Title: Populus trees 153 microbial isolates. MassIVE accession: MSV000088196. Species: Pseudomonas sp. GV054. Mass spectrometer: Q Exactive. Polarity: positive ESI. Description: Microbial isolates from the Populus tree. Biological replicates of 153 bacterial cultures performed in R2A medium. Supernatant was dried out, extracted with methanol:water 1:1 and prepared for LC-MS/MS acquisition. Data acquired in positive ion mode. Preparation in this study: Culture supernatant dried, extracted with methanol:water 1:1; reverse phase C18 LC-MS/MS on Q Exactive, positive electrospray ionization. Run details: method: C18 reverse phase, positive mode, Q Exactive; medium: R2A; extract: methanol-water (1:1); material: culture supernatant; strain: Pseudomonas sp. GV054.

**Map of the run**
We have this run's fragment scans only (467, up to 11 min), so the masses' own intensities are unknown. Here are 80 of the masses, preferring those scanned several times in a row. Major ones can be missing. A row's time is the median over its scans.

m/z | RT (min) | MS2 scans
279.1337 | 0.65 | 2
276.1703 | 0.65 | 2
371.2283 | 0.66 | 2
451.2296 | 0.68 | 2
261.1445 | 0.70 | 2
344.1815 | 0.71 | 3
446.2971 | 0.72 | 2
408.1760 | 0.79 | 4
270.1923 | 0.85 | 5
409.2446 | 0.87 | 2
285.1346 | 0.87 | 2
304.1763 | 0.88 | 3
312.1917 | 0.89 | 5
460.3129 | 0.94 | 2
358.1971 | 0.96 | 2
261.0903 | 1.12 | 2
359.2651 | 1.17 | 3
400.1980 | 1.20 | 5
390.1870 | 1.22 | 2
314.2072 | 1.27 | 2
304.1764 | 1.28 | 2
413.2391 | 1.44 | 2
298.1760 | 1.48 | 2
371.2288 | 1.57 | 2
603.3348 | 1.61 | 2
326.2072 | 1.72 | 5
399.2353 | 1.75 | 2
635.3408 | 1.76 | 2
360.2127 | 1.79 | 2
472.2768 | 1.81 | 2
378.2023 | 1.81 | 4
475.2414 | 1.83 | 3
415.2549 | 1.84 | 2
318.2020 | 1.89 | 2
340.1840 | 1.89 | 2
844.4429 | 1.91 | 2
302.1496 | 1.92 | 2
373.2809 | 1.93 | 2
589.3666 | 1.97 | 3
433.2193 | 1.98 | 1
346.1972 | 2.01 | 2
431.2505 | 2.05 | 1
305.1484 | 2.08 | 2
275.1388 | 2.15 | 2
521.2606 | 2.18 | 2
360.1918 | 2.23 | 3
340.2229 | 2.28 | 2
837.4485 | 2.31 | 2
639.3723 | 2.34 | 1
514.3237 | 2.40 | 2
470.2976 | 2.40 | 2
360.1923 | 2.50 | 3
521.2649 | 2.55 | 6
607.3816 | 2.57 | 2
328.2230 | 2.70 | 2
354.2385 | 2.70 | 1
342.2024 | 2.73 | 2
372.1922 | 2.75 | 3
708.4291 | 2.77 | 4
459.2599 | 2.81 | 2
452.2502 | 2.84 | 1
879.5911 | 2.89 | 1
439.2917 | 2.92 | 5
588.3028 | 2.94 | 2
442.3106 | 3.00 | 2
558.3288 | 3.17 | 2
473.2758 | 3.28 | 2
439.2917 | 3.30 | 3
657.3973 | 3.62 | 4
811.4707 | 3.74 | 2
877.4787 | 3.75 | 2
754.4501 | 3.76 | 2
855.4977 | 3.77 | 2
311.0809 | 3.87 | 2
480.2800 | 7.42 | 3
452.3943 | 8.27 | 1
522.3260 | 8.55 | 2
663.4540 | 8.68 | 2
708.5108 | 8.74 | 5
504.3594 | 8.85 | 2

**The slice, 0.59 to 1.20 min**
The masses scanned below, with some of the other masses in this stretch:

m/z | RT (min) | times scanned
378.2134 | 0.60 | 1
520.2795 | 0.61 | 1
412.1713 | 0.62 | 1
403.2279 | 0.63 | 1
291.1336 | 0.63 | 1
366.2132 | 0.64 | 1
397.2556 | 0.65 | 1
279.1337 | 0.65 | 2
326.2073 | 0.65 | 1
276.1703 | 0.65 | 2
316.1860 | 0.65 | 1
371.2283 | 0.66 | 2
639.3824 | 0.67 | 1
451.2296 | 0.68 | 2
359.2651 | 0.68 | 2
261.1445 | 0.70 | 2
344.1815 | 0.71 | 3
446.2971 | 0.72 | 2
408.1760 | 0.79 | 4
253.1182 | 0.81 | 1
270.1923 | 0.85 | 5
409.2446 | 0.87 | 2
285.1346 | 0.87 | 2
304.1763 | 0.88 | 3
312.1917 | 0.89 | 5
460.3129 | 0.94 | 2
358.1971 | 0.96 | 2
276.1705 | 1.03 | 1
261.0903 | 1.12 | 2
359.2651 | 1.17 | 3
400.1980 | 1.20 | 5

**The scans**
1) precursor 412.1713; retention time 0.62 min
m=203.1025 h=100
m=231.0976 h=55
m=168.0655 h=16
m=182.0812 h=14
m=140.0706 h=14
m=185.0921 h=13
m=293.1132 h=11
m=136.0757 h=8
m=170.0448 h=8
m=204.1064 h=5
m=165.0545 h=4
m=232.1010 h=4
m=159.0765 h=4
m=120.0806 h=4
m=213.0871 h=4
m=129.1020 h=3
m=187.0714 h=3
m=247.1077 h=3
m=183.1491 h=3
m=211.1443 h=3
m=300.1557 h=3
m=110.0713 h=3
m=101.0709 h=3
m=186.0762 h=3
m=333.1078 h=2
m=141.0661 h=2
[M+H]+ of C18H25N3O8; a weak lead is Thr-Glu-Tyr, CC(O)C(N)C(=O)NC(CCC(=O)O)C(=O)NC(Cc1ccc(O)cc1)C(=O)O or something close to it.
Annotated peaks: 293.1132 C14H17N2O5+ | 231.0976 C9H15N2O5+ | 203.1025 C8H15N2O4+ | 185.0921 C8H13N2O3+ | 182.0812 C9H12NO3+ | 170.0448 C7H8NO4+ | 168.0655 C8H10NO3+ | 165.0545 C9H9O3+ | 140.0706 C7H10NO2+ | 136.0757 C8H10NO+
Ranked candidates for C18H25N3O8 [M+H]+: Thr-Glu-Tyr, CC(O)C(N)C(=O)NC(CCC(=O)O)C(=O)NC(Cc1ccc(O)cc1)C(=O)O, p=25% | other, p=75%

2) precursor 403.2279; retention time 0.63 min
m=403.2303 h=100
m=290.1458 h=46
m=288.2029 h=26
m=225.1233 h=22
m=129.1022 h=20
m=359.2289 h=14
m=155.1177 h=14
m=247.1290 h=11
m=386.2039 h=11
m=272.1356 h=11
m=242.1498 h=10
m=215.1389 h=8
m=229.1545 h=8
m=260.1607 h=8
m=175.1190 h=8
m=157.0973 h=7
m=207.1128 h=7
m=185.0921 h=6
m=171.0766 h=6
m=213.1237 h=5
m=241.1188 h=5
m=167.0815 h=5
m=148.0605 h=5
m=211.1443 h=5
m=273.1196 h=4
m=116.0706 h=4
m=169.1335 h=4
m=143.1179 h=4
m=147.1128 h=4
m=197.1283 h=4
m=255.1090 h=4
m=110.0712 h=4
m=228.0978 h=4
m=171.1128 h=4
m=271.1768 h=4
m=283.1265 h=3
By mass alone: 171.1128 C8H15N2O2+, 171.0766 C7H11N2O3+, 169.1335 C9H17N2O+, 167.0815 C8H11N2O2+, 157.0973 C7H13N2O2+, 155.1177 C8H15N2O+, 147.1128 C6H15N2O2+, 143.1179 C7H15N2O+, 129.1022 C6H13N2O+, 116.0706 C5H10NO2+, 110.0712 C5H8N3+.

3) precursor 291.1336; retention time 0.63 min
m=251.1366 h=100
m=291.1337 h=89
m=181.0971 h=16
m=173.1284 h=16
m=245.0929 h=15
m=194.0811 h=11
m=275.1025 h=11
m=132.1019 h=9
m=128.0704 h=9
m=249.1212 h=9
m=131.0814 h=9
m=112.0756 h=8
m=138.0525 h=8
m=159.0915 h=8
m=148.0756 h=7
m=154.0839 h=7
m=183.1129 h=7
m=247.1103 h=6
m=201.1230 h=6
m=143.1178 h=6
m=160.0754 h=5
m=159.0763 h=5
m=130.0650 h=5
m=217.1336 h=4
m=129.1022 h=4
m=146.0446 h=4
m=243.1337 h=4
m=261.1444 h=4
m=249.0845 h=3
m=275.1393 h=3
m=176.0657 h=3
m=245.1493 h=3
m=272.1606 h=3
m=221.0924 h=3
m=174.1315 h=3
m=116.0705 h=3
Ion formula C15H19N2O4+; adduct and structure open. This scan alone may not settle the call.

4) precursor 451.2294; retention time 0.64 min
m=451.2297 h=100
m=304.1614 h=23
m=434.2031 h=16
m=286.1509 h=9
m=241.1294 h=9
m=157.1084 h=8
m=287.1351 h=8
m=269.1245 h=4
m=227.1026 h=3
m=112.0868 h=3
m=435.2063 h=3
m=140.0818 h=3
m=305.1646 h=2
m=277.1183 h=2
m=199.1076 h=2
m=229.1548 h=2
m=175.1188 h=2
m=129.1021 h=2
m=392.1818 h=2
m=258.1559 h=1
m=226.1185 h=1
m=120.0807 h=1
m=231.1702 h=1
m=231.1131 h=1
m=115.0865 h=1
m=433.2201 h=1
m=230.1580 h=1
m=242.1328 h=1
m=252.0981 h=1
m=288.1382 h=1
[M+H]+ of C20H30N6O6; a weak lead is Arg-Glu-Phe, NC(N)=NCCCC(N)C(=O)NC(CCC(=O)O)C(=O)NC(Cc1ccccc1)C(=O)O or something close to it.
Annotated peaks: 451.2297 C20H31N6O6+ precursor | 434.2031 C20H28N5O6+ (loss of NH3) | 392.1818 C19H26N3O6+ (loss of CH5N3) | 304.1614 C11H22N5O5+ | 287.1351 C11H19N4O5+ | 286.1509 C11H20N5O4+ | 277.1183 C14H17N2O4+ | 269.1245 C11H17N4O4+ | 258.1559 C10H20N5O3+ | 241.1294 C10H17N4O3+ | 229.1548 C11H21N2O3+ | 227.1026 C10H15N2O4+ | 226.1185 C10H16N3O3+ | 199.1076 C9H15N2O3+ | 175.1188 C6H15N4O2+ | 157.1084 C6H13N4O+ | 140.0818 C6H10N3O+ | 129.1021 C6H13N2O+ | 120.0807 C8H10N+ | 112.0868 C5H10N3+
Ranked candidates for C20H30N6O6 [M+H]+: Arg-Glu-Phe, NC(N)=NCCCC(N)C(=O)NC(CCC(=O)O)C(=O)NC(Cc1ccccc1)C(=O)O, p=22% | other, p=78%

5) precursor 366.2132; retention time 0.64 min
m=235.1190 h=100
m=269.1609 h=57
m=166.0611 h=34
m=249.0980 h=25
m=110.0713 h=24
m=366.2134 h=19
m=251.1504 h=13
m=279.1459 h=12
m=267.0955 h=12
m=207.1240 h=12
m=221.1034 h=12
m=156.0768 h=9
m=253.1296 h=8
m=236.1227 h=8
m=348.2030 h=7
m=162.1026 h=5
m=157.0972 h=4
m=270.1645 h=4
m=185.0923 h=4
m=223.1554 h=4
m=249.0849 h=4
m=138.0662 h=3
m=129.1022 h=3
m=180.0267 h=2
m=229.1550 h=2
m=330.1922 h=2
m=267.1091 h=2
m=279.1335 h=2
C17H28N5O4+; most likely C17H27N5O4 as [M+H]+. No structure assigned.
Annotated peaks: 366.2134 C17H28N5O4+ precursor | 348.2030 C17H26N5O3+ (loss of H2O) | 279.1459 C13H19N4O3+ (loss of C4H9NO) | 269.1609 C12H21N4O3+ (loss of C5H7NO) | 267.0955 C10H13N5O4+• | 253.1296 C11H17N4O3+ | 251.1504 C12H19N4O2+ | 249.0980 C11H13N4O3+ | 235.1190 C11H15N4O2+ | 221.1034 C10H13N4O2+ | 207.1240 C10H15N4O+ | 166.0611 C7H8N3O2+ | 162.1026 C9H12N3+ | 156.0768 C6H10N3O2+ | 110.0713 C5H8N3+
Ranked candidates for C17H27N5O4 [M+H]+: CC(C)CC(NC(=O)C(Cc1cnc[nH]1)NC(=O)C1CCCN1)C(=O)O, p=11% | CCC(C)C(NC(=O)C(Cc1cnc[nH]1)NC(=O)C1CCCN1)C(=O)O, p=6% | other, p=83%

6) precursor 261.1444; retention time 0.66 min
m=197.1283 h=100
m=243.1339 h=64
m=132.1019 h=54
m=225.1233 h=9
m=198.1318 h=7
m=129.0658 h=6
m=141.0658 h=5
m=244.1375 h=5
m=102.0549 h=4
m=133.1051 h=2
[M+H]+ of C11H20N2O5; a weak lead is Glu-Leu, CC(C)CC(NC(=O)C(N)CCC(=O)O)C(=O)O or something close to it.
Annotated peaks: 243.1339 C11H19N2O4+ (loss of H2O) | 225.1233 C11H17N2O3+ (loss of 2 H2O) | 197.1283 C10H17N2O2+ (loss of CH2O2 + H2O) | 141.0658 C6H9N2O2+ | 132.1019 C6H14NO2+ | 129.0658 C5H9N2O2+
Ranked candidates for C11H20N2O5 [M+H]+: Glu-Leu, CC(C)CC(NC(=O)C(N)CCC(=O)O)C(=O)O, p=34% | glutamylisoleucine, CCC(C)C(NC(=O)C(N)CCC(=O)O)C(=O)O, p=5% | other, p=61%

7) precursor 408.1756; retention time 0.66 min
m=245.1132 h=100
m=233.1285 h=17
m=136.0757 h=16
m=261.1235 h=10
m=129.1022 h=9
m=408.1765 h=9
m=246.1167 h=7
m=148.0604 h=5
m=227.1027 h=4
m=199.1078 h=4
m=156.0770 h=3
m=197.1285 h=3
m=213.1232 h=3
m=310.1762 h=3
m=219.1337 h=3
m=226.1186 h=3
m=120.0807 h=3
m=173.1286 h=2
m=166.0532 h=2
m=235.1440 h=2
[M+H]+ of C19H25N3O7; a weak lead is Tyr-Pro-Glu, NC(Cc1ccc(O)cc1)C(=O)N1CCCC1C(=O)NC(CCC(=O)O)C(=O)O or something close to it.
Annotated peaks: 408.1765 C19H26N3O7+ precursor | 261.1235 C14H17N2O3+ | 245.1132 C10H17N2O5+ | 233.1285 C13H17N2O2+ | 227.1027 C10H15N2O4+ | 148.0604 C5H10NO4+ | 136.0757 C8H10NO+ | 129.1022 C6H13N2O+
Ranked candidates for C19H25N3O7 [M+H]+: Tyr-Pro-Glu, NC(Cc1ccc(O)cc1)C(=O)N1CCCC1C(=O)NC(CCC(=O)O)C(=O)O, p=34% | other, p=66%

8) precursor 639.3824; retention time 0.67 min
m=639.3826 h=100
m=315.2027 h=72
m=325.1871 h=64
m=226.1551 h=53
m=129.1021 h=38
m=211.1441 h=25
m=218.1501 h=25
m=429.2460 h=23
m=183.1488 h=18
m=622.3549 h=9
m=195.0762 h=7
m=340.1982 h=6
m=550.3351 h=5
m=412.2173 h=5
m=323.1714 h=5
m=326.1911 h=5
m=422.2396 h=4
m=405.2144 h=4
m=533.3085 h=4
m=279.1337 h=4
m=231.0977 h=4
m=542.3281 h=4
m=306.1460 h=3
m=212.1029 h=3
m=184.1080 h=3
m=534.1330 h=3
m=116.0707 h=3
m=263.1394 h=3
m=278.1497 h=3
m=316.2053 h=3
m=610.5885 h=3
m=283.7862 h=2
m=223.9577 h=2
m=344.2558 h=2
C29H51N8O8+; most likely C29H50N8O8 as [M+H]+. No structure assigned.
Annotated peaks: 639.3826 C29H51N8O8+ precursor | 622.3549 C29H48N7O8+ (loss of NH3) | 550.3351 C26H44N7O6+ (loss of C3H7NO2) | 542.3281 C24H44N7O7+ (loss of C5H7NO) | 533.3085 C26H41N6O6+ | 429.2460 C18H33N6O6+ | 422.2396 C20H32N5O5+ | 405.2144 C20H29N4O5+ | 315.2027 C14H27N4O4+ | 279.1337 C14H19N2O4+ | 278.1497 C14H20N3O3+ | 263.1394 C14H19N2O3+ | 231.0977 C9H15N2O5+ | 226.1551 C11H20N3O2+ | 218.1501 C9H20N3O3+ | 212.1029 C9H14N3O3+ | 211.1441 C11H19N2O2+ | 195.0762 C9H11N2O3+ | 184.1080 C8H14N3O2+ | 183.1488 C10H19N2O+ | 129.1021 C6H13N2O+ | 116.0707 C5H10NO2+
Ranked candidates for C29H50N8O8 [M+H]+: CCC(C)C(NC(=O)C1CCCN1)C(=O)NC(CC(N)=O)C(=O)N1CCCC1C(=O)NC(CCCCNC)C(=O)NCC(=O)O (in silico), p=10% | CC(C)CC(NC(=O)C1CCCN1C(=O)C(CC(N)=O)NC(=O)C1CCCN1C(=O)C(N)CCCCN)C(=O)NC(C)C(=O)O, p=5% | other, p=85%

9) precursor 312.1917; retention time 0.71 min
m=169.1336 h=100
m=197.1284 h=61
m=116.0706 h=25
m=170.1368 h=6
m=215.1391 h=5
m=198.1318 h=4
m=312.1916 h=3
[M+H]+ of C15H25N3O4; a weak lead is Pro-Val-Pro, CC(C)C(NC(=O)C1CCCN1)C(=O)N1CCCC1C(=O)O or something close to it. Class: Carboxylic acids and derivatives.
Annotated peaks: 312.1916 C15H26N3O4+ precursor | 215.1391 C10H19N2O3+ (loss of C5H7NO) | 197.1284 C10H17N2O2+ | 169.1336 C9H17N2O+ | 116.0706 C5H10NO2+
Ranked candidates for C15H25N3O4 [M+H]+: Pro-Val-Pro, CC(C)C(NC(=O)C1CCCN1)C(=O)N1CCCC1C(=O)O, p=42% | Val-pro-pro, CC(C)C(N)C(=O)N1CCCC1C(=O)N1CCCC1C(=O)O, p=11% | other, p=47%

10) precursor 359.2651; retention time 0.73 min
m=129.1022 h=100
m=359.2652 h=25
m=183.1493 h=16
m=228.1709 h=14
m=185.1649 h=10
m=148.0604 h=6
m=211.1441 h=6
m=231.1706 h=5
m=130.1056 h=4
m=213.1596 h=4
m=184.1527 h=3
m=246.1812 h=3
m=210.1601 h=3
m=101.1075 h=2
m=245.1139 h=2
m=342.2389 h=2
[M+H]+ of C17H34N4O4; a weak lead is Lys-Leu-Val, CC(C)CC(NC(=O)C(N)CCCCN)C(=O)NC(C(=O)O)C(C)C or something close to it.
Annotated peaks: 359.2652 C17H35N4O4+ precursor | 231.1706 C11H23N2O3+ | 228.1709 C11H22N3O2+ | 211.1441 C11H19N2O2+ | 185.1649 C10H21N2O+ | 183.1493 C10H19N2O+ | 148.0604 C5H10NO4+ | 129.1022 C6H13N2O+

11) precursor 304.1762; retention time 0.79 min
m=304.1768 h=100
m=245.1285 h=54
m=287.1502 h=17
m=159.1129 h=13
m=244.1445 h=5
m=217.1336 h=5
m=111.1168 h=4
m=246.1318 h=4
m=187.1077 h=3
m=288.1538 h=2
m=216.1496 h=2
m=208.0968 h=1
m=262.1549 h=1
[M+H]+ of C15H21N5O2; a weak lead is N=C(N)NCCCC1NC(=O)C(Cc2ccccc2)NC1=O or something close to it. Class: Carboxylic acids and derivatives.
Annotated peaks: 304.1768 C15H22N5O2+ precursor | 287.1502 C15H19N4O2+ (loss of NH3) | 245.1285 C14H17N2O2+ (loss of CH5N3) | 244.1445 C14H18N3O+ (loss of CH4N2O) | 217.1336 C13H17N2O+ (loss of C2H5N3O) | 159.1129 C7H15N2O2+ | 111.1168 C8H15+

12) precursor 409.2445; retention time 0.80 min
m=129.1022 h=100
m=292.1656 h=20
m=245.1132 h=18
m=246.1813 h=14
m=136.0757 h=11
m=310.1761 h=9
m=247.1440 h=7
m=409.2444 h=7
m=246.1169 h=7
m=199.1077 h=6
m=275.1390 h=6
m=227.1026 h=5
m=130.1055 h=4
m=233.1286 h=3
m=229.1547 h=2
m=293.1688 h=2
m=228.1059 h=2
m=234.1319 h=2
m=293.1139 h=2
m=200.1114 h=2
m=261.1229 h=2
[M+H]+ of C20H32N4O5; a weak lead is Tyr-Lys-Val, CC(C)C(NC(=O)C(CCCCN)NC(=O)C(N)Cc1ccc(O)cc1)C(=O)O or something close to it.
Annotated peaks: 409.2444 C20H33N4O5+ precursor | 310.1761 C15H24N3O4+ (loss of C5H9NO) | 292.1656 C15H22N3O3+ | 275.1390 C15H19N2O3+ | 247.1440 C14H19N2O2+ | 246.1813 C11H24N3O3+ | 245.1132 C10H17N2O5+ | 227.1026 C10H15N2O4+ | 199.1077 C9H15N2O3+ | 136.0757 C8H10NO+ | 129.1022 C6H13N2O+

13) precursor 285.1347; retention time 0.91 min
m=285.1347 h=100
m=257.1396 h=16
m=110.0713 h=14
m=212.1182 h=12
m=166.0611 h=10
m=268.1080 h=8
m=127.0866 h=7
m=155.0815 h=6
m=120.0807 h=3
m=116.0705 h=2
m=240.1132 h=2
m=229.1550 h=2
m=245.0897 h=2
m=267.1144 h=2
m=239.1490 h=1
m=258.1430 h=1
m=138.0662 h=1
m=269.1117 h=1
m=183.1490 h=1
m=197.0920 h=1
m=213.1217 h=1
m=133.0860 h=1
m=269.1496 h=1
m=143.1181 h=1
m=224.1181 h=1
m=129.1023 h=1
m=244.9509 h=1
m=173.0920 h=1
[M+H]+ of C15H16N4O2; a weak lead is CYCLO(-HIS-PHE), O=C1NC(Cc2cnc[nH]2)C(=O)NC1Cc1ccccc1 or something close to it. Class: Carboxylic acids and derivatives.
Annotated peaks: 285.1347 C15H17N4O2+ precursor | 268.1080 C15H14N3O2+ (loss of NH3) | 257.1396 C14H17N4O+ (loss of CO) | 240.1132 C14H14N3O+ (loss of CH3NO) | 224.1181 C14H14N3+ (loss of CH3NO2) | 212.1182 C13H14N3+ (loss of C2H3NO2) | 166.0611 C7H8N3O2+ | 155.0815 C7H11N2O2+ | 138.0662 C6H8N3O+ | 127.0866 C6H11N2O+ | 120.0807 C8H10N+ | 116.0705 C5H10NO2+ | 110.0713 C5H8N3+

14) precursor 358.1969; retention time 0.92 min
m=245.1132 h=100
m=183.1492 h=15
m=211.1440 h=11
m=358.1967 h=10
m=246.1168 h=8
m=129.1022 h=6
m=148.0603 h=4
[M+H]+ of C16H27N3O6; a weak lead is Ile-Pro-Glu, CCC(C)C(N)C(=O)N1CCCC1C(=O)NC(CCC(=O)O)C(=O)O or something close to it.
Annotated peaks: 358.1967 C16H28N3O6+ precursor | 245.1132 C10H17N2O5+ | 211.1440 C11H19N2O2+ | 183.1492 C10H19N2O+ | 129.1022 C6H13N2O+
Ranked candidates for C16H27N3O6 [M+H]+: Ile-Pro-Glu, CCC(C)C(N)C(=O)N1CCCC1C(=O)NC(CCC(=O)O)C(=O)O, p=16% | Leu-Pro-Glu, CC(C)CC(N)C(=O)N1CCCC1C(=O)NC(CCC(=O)O)C(=O)O, p=10% | other, p=74%

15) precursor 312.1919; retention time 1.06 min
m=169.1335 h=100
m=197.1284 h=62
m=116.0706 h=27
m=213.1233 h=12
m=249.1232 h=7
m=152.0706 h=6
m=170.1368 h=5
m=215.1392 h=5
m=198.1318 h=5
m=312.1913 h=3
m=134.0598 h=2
[M+H]+ of C15H25N3O4; a weak lead is Pro-Val-Pro, CC(C)C(NC(=O)C1CCCN1)C(=O)N1CCCC1C(=O)O or something close to it. Class: Carboxylic acids and derivatives.
Annotated peaks: 312.1913 C15H26N3O4+ precursor | 249.1232 C13H17N2O3+ | 215.1392 C10H19N2O3+ (loss of C5H7NO) | 213.1233 C10H17N2O3+ (loss of C5H9NO) | 197.1284 C10H17N2O2+ | 169.1335 C9H17N2O+ | 152.0706 C8H10NO2+ | 116.0706 C5H10NO2+
Ranked candidates for C15H25N3O4 [M+H]+: Pro-Val-Pro, CC(C)C(NC(=O)C1CCCN1)C(=O)N1CCCC1C(=O)O, p=42% | Val-pro-pro, CC(C)C(N)C(=O)N1CCCC1C(=O)N1CCCC1C(=O)O, p=11% | other, p=47%

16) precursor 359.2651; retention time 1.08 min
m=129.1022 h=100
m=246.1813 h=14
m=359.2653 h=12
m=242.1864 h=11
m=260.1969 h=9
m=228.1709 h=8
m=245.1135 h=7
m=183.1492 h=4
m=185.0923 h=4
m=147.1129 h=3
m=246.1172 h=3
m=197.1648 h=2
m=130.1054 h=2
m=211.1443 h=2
[M+H]+ of C17H34N4O4; a weak lead is Ile-Lys-Val, CCC(C)C(N)C(=O)NC(CCCCN)C(=O)NC(C(=O)O)C(C)C or something close to it. Class: Polypeptides.
Annotated peaks: 359.2653 C17H35N4O4+ precursor | 260.1969 C12H26N3O3+ (loss of C5H9NO) | 246.1813 C11H24N3O3+ | 242.1864 C12H24N3O2+ | 228.1709 C11H22N3O2+ | 183.1492 C10H19N2O+ | 129.1022 C6H13N2O+

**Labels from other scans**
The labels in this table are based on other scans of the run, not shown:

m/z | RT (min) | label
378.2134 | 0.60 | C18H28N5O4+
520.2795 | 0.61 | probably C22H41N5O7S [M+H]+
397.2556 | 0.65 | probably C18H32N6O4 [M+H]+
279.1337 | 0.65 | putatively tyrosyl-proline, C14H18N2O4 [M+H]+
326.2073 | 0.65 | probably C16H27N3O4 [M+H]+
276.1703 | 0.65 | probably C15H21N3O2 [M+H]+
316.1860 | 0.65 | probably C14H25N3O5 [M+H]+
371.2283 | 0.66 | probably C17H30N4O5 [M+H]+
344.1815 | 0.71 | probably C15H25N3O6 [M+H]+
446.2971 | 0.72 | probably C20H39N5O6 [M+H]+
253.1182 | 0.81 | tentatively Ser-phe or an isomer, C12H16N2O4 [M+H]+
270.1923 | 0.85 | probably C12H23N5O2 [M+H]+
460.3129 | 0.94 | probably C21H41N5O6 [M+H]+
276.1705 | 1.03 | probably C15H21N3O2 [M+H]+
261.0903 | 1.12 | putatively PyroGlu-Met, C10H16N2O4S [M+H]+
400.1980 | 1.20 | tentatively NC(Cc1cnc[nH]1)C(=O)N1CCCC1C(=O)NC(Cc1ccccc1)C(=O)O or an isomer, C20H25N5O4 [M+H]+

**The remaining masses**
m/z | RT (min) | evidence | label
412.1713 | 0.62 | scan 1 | tentatively Thr-Glu-Tyr or an isomer, C18H25N3O8 [M+H]+
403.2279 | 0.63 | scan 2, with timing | probably [M+2Na-H]+ of the molecule that gives 359.2651 (tentatively Lys-Leu-Val or an isomer)
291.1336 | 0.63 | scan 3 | probably C15H19N2O4+
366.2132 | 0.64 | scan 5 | probably C17H27N5O4 [M+H]+
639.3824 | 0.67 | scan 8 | probably C29H50N8O8 [M+H]+
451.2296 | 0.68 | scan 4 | tentatively Arg-Glu-Phe or an isomer, C20H30N6O6 [M+H]+
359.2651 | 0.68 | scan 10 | tentatively Lys-Leu-Val or an isomer, C17H34N4O4 [M+H]+
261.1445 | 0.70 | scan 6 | tentatively Glu-Leu or an isomer, C11H20N2O5 [M+H]+
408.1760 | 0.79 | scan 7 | tentatively Tyr-Pro-Glu or an isomer, C19H25N3O7 [M+H]+
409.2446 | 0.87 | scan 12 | tentatively Tyr-Lys-Val or an isomer, C20H32N4O5 [M+H]+
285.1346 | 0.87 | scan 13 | tentatively CYCLO(-HIS-PHE) or an isomer, C15H16N4O2 [M+H]+
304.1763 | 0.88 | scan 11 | tentatively N=C(N)NCCCC1NC(=O)C(Cc2ccccc2)NC1=O or an isomer, C15H21N5O2 [M+H]+
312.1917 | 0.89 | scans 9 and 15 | tentatively Pro-Val-Pro or an isomer, C15H25N3O4 [M+H]+
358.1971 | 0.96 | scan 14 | tentatively Ile-Pro-Glu or an isomer, C16H27N3O6 [M+H]+
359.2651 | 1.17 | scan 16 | tentatively Ile-Lys-Val or an isomer, C17H34N4O4 [M+H]+

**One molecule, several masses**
- At 0.68 min, 2 masses probably come from one molecule, tentatively Lys-Leu-Val or an isomer (C17H34N4O4): 359.2651 [M+H]+ and 403.2279 [M+2Na-H]+.